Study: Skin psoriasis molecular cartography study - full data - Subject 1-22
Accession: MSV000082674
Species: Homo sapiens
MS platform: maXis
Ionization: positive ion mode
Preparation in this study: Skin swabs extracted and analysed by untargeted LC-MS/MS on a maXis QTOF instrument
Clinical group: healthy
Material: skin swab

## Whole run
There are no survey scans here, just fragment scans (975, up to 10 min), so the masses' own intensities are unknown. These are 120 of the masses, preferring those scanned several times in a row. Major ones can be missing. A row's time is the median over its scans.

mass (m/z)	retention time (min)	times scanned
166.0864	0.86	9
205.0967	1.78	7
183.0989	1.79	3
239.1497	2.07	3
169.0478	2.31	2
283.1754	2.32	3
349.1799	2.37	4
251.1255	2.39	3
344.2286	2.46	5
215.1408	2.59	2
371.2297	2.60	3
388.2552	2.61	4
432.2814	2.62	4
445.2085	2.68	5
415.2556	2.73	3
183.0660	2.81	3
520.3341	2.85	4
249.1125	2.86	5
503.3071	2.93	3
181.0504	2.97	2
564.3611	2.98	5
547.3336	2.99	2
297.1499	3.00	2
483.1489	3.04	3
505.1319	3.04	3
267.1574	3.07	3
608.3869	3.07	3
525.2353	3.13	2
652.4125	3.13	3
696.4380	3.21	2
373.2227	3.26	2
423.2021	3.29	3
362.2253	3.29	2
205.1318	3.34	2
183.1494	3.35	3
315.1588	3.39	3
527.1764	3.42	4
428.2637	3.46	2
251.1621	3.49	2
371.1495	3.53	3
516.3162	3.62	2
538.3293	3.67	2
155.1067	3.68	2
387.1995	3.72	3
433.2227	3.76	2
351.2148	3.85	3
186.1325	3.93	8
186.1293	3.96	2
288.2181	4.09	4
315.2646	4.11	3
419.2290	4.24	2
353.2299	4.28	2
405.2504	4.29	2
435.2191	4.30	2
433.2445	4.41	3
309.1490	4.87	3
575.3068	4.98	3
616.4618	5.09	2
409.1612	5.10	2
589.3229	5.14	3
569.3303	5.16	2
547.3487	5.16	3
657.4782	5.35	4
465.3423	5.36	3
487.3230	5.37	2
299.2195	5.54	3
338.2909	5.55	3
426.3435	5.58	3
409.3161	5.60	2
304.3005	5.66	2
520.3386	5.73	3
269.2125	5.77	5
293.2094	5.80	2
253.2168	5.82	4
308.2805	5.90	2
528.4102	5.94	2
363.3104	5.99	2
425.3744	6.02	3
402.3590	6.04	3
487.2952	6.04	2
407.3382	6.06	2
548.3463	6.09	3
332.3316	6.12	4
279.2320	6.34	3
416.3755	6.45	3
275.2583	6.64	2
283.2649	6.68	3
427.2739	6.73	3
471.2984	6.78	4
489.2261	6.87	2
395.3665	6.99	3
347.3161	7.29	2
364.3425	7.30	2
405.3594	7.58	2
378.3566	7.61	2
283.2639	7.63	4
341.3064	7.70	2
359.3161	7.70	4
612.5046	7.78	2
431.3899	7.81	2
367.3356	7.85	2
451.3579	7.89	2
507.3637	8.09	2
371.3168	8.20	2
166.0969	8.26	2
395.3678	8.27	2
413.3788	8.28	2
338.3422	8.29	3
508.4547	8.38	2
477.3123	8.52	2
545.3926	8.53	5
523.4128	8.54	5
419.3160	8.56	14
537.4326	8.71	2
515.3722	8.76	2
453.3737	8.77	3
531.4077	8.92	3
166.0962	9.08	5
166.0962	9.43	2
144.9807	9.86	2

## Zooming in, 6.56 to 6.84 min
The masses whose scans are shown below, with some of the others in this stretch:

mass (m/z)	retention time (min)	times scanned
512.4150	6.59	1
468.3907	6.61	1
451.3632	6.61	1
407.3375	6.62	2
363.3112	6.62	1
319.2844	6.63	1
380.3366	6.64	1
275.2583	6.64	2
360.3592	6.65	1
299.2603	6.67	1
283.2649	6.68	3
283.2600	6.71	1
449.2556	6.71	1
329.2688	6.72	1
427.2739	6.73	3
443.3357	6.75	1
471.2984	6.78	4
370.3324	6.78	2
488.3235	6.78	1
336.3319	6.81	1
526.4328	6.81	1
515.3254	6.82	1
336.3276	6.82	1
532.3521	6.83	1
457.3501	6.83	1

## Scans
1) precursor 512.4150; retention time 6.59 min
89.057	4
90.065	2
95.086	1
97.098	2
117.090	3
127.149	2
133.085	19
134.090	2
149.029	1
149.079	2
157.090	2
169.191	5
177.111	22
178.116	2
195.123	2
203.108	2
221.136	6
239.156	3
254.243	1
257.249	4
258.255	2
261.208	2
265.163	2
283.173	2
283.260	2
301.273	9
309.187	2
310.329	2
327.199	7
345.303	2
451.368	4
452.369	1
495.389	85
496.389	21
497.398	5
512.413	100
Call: Tentatively Dodecylheptaglycol, CCCCCCCCCCCCOCCOCCOCCOCCOCCOCCOCCO or a related isomer (C26H54O8, [M+NH4]+). Estimated probability 0.67. Class: Organooxygen compounds.
Peak formulas, by exact mass:
- m/z 512.413 C26H58NO8+ (precursor)
- m/z 495.389 C26H55O8+ loss of NH3
- m/z 327.199 C14H31O8+ loss of C12H27N
- m/z 257.249 C16H33O2+
- m/z 177.111 C8H17O4+
- m/z 133.085 C6H13O3+

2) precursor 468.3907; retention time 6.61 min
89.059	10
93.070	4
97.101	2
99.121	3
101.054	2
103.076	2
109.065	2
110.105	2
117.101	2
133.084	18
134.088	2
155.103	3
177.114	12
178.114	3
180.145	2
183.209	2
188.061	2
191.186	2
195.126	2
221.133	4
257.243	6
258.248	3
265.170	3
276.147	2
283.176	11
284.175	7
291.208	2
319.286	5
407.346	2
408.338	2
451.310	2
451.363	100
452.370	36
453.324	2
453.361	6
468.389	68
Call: Ion C24H54NO7+, likely [M+NH4]+ of C24H50O7; structure open. A better scan would help confirm this. Estimated probability 0.70.
Structure candidates for C24H50O7 [M+NH4]+, most likely first:
- Hexaethylene glycol monododecyl ether, CCCCCCCCCCCCOCCOCCOCCOCCOCCOCCO (0.24)
- none of these (0.76)
Peak formulas, by exact mass:
- m/z 468.389 C24H54NO7+ (precursor)
- m/z 451.363 C24H51O7+ loss of NH3
- m/z 319.286 C18H39O4+ loss of C6H15NO3
- m/z 283.176 C12H27O7+ loss of C12H27N

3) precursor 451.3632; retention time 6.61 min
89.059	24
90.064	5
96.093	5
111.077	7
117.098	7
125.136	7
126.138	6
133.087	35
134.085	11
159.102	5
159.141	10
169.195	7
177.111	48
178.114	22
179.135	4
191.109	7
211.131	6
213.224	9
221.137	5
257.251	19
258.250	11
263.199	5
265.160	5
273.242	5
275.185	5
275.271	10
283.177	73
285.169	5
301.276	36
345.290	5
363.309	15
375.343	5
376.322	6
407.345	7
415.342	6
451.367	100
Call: Appears at about the same time as scan 2, and together they fit one molecule, C24H50O7, as [M+NH4]+ there and [M+H]+ here. Going by this scan only: Fragments with one fitting formula: 169.195 C12H25+, 89.059 C4H9O2+.

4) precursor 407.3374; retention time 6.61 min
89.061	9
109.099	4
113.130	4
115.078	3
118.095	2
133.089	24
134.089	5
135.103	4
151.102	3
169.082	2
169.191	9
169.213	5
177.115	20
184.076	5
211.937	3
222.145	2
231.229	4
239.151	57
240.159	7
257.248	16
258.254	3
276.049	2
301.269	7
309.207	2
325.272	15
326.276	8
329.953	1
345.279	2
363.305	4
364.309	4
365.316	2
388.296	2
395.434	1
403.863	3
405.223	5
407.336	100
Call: Composition C22H47O6+; not identified further. A better scan would help confirm this.

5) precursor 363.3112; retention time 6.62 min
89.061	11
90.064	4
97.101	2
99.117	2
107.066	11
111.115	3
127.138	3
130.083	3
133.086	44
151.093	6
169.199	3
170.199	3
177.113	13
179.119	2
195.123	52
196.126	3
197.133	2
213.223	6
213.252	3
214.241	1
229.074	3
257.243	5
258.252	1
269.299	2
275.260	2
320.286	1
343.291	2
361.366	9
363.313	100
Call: [M+H]+ of C20H42O5; probably 3,6,9,12-Tetraoxatetracosan-1-ol, CCCCCCCCCCCCOCCOCCOCCOCCO or a near isomer. Estimated probability 0.71. Class: Organooxygen compounds. A better scan would help confirm this.
Structure candidates for C20H42O5 [M+H]+, most likely first:
- 3,6,9,12-Tetraoxatetracosan-1-ol, CCCCCCCCCCCCOCCOCCOCCOCCO (0.32)
- 2-[2-[2-(2-dodecan-5-yloxyethoxy)ethoxy]ethoxy]ethanol, CCCCCCCC(CCCC)OCCOCCOCCOCCO (0.05)
- 2-[2-[2-[2-(3-methylundecoxy)ethoxy]ethoxy]ethoxy]ethanol, CCCCCCCCC(C)CCOCCOCCOCCOCCO (0.04)
- 2-[2-[2-[2-(2-ethyldecoxy)ethoxy]ethoxy]ethoxy]ethanol, CCCCCCCCC(CC)COCCOCCOCCOCCO (0.04)
- 2-[2-[2-[2-(3-ethyldecoxy)ethoxy]ethoxy]ethoxy]ethanol, CCCCCCCC(CC)CCOCCOCCOCCOCCO (0.04)
- none of these (0.51)
Peak formulas, by exact mass:
- m/z 363.313 C20H43O5+ (precursor)
- m/z 195.123 C8H19O5+ loss of C12H24
- m/z 99.117 C7H15+

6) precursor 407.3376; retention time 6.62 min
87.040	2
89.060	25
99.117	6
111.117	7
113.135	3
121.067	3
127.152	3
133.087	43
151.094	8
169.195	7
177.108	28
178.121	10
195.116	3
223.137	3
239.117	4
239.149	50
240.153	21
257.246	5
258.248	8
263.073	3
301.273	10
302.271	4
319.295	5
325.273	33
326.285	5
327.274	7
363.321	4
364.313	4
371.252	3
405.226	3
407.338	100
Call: Tentatively Laureth-5, CCCCCCCCCCCCOCCOCCOCCOCCOCCO or a related isomer (C22H46O6, [M+H]+). Estimated probability 0.58. Class: Organooxygen compounds.
Peak formulas, by exact mass:
- m/z 407.338 C22H47O6+ (precursor)
- m/z 325.273 C20H37O3+
- m/z 301.273 C18H37O3+ loss of C4H10O3
- m/z 257.246 C16H33O2+ loss of C6H14O4
- m/z 239.149 C10H23O6+ loss of C12H24
- m/z 169.195 C12H25+
- m/z 111.117 C8H15+
- m/z 99.117 C7H15+

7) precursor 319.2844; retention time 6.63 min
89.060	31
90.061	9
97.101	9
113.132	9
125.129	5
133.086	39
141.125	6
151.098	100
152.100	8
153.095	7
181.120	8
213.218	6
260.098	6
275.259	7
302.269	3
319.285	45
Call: Composition C18H39O4+; not identified further. A better scan would help confirm this.

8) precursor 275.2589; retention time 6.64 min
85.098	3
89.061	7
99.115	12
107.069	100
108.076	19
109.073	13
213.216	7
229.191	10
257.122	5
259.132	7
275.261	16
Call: Tentatively 2-(2-dodecoxyethoxy)ethanol, CCCCCCCCCCCCOCCOCCO or a related isomer (C16H34O3, [M+H]+). A better scan would help confirm this. Estimated probability 0.63.
Peak formulas, by exact mass:
- m/z 107.069 C4H11O3+ loss of C12H24

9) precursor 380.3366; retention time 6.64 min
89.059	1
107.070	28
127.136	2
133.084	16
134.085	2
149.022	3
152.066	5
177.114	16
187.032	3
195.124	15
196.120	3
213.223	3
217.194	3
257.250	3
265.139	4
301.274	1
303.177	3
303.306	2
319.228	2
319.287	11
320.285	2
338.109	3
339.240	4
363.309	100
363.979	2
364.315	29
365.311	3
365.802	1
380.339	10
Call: Appears at about the same time as scan 5, and together they fit one molecule, C20H42O5, as [M+H]+ there and [M+NH4]+ here. [M+NH4]+ of C20H42O5; probably 3,6,9,12-Tetraoxatetracosan-1-ol, CCCCCCCCCCCCOCCOCCOCCOCCO or a near isomer. A better scan would help confirm this. Estimated probability 0.76.
Peak formulas, by exact mass:
- m/z 380.339 C20H46NO5+ (precursor)
- m/z 363.309 C20H43O5+ loss of NH3
- m/z 195.124 C8H19O5+ loss of C12H27N
- m/z 107.070 C4H11O3+

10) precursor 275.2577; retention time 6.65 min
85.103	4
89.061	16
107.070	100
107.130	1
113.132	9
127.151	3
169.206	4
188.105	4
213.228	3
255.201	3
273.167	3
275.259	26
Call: Tentatively 2-(2-dodecoxyethoxy)ethanol, CCCCCCCCCCCCOCCOCCO or a related isomer (C16H34O3, [M+H]+). A better scan would help confirm this. Estimated probability 0.64.
Peak formulas, by exact mass:
- m/z 275.259 C16H35O3+ (precursor)
- m/z 113.132 C8H17+ loss of C8H18O3
- m/z 107.070 C4H11O3+ loss of C12H24

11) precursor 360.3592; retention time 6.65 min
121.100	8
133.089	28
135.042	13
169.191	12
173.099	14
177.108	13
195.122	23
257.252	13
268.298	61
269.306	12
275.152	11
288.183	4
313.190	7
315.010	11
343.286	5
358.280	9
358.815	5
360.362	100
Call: Composition C25H46N+; not identified further. A better scan would help confirm this.

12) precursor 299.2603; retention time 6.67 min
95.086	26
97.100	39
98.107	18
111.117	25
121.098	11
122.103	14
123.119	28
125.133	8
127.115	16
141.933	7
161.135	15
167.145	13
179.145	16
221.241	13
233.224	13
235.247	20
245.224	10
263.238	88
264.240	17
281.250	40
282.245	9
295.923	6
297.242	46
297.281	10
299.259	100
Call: Tentative composition C18H35O3+. A better scan would help confirm this.

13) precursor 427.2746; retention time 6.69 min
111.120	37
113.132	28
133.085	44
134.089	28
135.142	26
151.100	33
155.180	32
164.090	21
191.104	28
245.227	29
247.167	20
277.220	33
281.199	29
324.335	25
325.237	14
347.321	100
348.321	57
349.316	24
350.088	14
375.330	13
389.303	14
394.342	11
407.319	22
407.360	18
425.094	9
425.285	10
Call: Composition C20H43O7S+; not identified further. A better scan would help confirm this. Much of the strong signal is not assigned to this ion.

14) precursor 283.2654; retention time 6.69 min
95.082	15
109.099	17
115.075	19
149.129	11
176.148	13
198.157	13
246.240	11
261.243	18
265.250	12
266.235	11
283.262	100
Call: Composition C18H35O2+; not identified further. A better scan would help confirm this.

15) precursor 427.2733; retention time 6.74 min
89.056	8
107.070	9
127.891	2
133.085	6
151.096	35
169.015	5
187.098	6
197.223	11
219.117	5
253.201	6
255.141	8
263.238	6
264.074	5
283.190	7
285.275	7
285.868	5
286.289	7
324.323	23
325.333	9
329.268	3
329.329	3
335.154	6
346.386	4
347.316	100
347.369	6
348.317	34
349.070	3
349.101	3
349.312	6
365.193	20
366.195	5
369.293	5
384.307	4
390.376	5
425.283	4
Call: [M+H]+ of C20H42O7S; probably 2-[2-(2-tetradecoxyethoxy)ethoxy]ethyl hydrogen sulfate, CCCCCCCCCCCCCCOCCOCCOCCOS(=O)(=O)O or a near isomer. Estimated probability 0.71.
Peak formulas, by exact mass:
- m/z 347.316 C20H43O4+ loss of SO3
- m/z 263.238 C18H31O+
- m/z 151.096 C6H15O4+
- m/z 133.085 C6H13O3+
- m/z 107.070 C4H11O3+

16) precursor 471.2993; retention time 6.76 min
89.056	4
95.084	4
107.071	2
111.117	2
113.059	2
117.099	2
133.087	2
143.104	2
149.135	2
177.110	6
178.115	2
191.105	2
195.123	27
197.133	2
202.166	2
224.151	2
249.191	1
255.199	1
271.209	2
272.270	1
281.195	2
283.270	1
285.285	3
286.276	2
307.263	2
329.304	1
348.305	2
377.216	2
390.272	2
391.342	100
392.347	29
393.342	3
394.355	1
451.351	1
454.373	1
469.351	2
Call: Tentatively CCCCCCCCCCCCCCOCCOCCOCCOCCOS(=O)(=O)O or a related isomer (C22H46O8S, [M+H]+). Estimated probability 0.70. Class: Organic sulfuric acids and derivatives.
Peak formulas, by exact mass:
- m/z 391.342 C22H47O5+ loss of SO3
- m/z 195.123 C8H19O5+
- m/z 95.084 C7H11+

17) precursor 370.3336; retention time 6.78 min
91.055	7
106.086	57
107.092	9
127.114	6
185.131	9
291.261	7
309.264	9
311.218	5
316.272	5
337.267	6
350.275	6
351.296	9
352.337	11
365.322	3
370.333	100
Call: Composition C22H44NO3+; not identified further. A better scan would help confirm this. Estimated probability 0.97.
Peak formulas, by exact mass:
- m/z 370.333 C22H44NO3+ (precursor)
- m/z 185.131 C14H17+
- m/z 106.086 C4H12NO2+
- m/z 91.055 C7H7+

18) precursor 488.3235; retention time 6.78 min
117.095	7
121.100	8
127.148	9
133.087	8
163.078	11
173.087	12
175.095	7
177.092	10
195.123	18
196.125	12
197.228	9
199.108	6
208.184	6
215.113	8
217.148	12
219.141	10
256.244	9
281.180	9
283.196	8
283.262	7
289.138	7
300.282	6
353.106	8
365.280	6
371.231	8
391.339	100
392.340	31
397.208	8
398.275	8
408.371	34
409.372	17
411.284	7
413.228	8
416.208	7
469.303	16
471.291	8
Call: Elutes with scan 16, and the two masses fit one molecule, C22H46O8S, as [M+H]+ there and [M+NH4]+ here. Tentatively CCCCCCCCCCCCCCOCCOCCOCCOCCOS(=O)(=O)O or a related isomer (C22H46O8S, [M+NH4]+). Estimated probability 0.56. Class: Organic sulfuric acids and derivatives. A better scan would help confirm this.
Peak formulas, by exact mass:
- m/z 391.339 C22H47O5+ loss of H3NO3S
- m/z 281.180 C13H29O4S+
- m/z 219.141 C11H23O2S+
- m/z 197.228 C14H29+
- m/z 196.125 C15H16+•
- m/z 195.123 C8H19O5+
- m/z 177.092 C11H13O2+
- m/z 163.078 C7H15O2S+
- m/z 127.148 C9H19+

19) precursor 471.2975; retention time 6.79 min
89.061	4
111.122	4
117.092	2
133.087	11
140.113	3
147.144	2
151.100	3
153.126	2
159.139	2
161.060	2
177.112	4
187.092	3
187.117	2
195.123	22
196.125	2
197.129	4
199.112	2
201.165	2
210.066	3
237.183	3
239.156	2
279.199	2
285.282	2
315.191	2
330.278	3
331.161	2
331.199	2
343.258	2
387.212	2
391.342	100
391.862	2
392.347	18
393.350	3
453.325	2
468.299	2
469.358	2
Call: Tentatively CCCCCCCCCCCCCCOCCOCCOCCOCCOS(=O)(=O)O or a related isomer (C22H46O8S, [M+H]+). Estimated probability 0.69. Class: Organic sulfuric acids and derivatives.
Peak formulas, by exact mass:
- m/z 391.342 C22H47O5+ loss of SO3
- m/z 195.123 C8H19O5+
- m/z 177.112 C8H17O4+
- m/z 133.087 C6H13O3+

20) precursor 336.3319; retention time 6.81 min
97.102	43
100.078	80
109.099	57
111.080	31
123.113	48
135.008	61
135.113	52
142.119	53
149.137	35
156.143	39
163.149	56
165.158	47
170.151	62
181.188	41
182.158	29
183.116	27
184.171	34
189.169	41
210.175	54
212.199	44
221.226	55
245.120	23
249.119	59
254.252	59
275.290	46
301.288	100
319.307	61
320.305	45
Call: Losses from the precursor: NH3 to 319.307. Fragments with one fitting formula: 97.102 C7H13+.

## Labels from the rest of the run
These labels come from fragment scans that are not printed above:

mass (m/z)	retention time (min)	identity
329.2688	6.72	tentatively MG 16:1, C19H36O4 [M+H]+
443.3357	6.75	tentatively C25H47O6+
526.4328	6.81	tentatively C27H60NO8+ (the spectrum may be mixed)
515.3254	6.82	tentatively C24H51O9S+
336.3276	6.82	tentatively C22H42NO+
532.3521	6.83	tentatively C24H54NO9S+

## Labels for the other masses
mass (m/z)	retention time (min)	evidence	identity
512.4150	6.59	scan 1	tentatively Dodecylheptaglycol or an isomer, C26H54O8 [M+NH4]+, usually a lab contaminant
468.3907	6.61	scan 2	probably C24H50O7 [M+NH4]+
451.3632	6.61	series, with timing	probably [M+H]+ of the molecule that gives 468.3907 (C24H50O7)
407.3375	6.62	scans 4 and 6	tentatively Laureth-5 or an isomer, C22H46O6 [M+H]+, usually a lab contaminant
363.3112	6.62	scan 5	likely 3,6,9,12-Tetraoxatetracosan-1-ol or an isomer, C20H42O5 [M+H]+, usually a lab contaminant
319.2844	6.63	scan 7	probably C18H39O4+, in a PEG-type series, so probably a contaminant
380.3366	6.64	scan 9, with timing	probably [M+NH4]+ of the molecule that gives 363.3112 (likely 3,6,9,12-Tetraoxatetracosan-1-ol or an isomer), usually a lab contaminant
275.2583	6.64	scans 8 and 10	tentatively 2-(2-dodecoxyethoxy)ethanol or an isomer, C16H34O3 [M+H]+, usually a lab contaminant
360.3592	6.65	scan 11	probably C25H46N+
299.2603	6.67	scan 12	tentatively C18H35O3+
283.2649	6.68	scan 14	probably C18H35O2+
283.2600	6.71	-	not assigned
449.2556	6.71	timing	probably [M+Na]+ of the molecule that gives 427.2739 (C20H42O7S), usually a lab contaminant
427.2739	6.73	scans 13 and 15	likely 2-[2-(2-tetradecoxyethoxy)ethoxy]ethyl hydrogen sulfate or an isomer, C20H42O7S [M+H]+, usually a lab contaminant
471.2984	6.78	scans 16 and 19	tentatively CCCCCCCCCCCCCCOCCOCCOCCOCCOS(=O)(=O)O or an isomer, C22H46O8S [M+H]+, usually a lab contaminant
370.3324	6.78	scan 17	probably C22H44NO3+
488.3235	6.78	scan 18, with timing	probably [M+NH4]+ of the molecule that gives 471.2984 (tentatively CCCCCCCCCCCCCCOCCOCCOCCOCCOS(=O)(=O)O or an isomer), usually a lab contaminant
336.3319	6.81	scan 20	not assigned
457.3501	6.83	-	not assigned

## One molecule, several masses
- At 6.61 min, 2 masses probably come from one molecule, C24H50O7: 468.3907 [M+NH4]+ and 451.3632 [M+H]+.
- At 6.62 min, 2 masses probably come from one molecule, likely 3,6,9,12-Tetraoxatetracosan-1-ol or an isomer (C20H42O5), usually a lab contaminant: 363.3112 [M+H]+ and 380.3366 [M+NH4]+.
- At 6.73 min, 2 masses probably come from one molecule, likely 2-[2-(2-tetradecoxyethoxy)ethoxy]ethyl hydrogen sulfate or an isomer (C20H42O7S), usually a lab contaminant: 427.2739 [M+H]+ and 449.2556 [M+Na]+.
- At 6.78 min, 2 masses probably come from one molecule, tentatively CCCCCCCCCCCCCCOCCOCCOCCOCCOS(=O)(=O)O or an isomer (C22H46O8S), usually a lab contaminant: 471.2984 [M+H]+ and 488.3235 [M+NH4]+.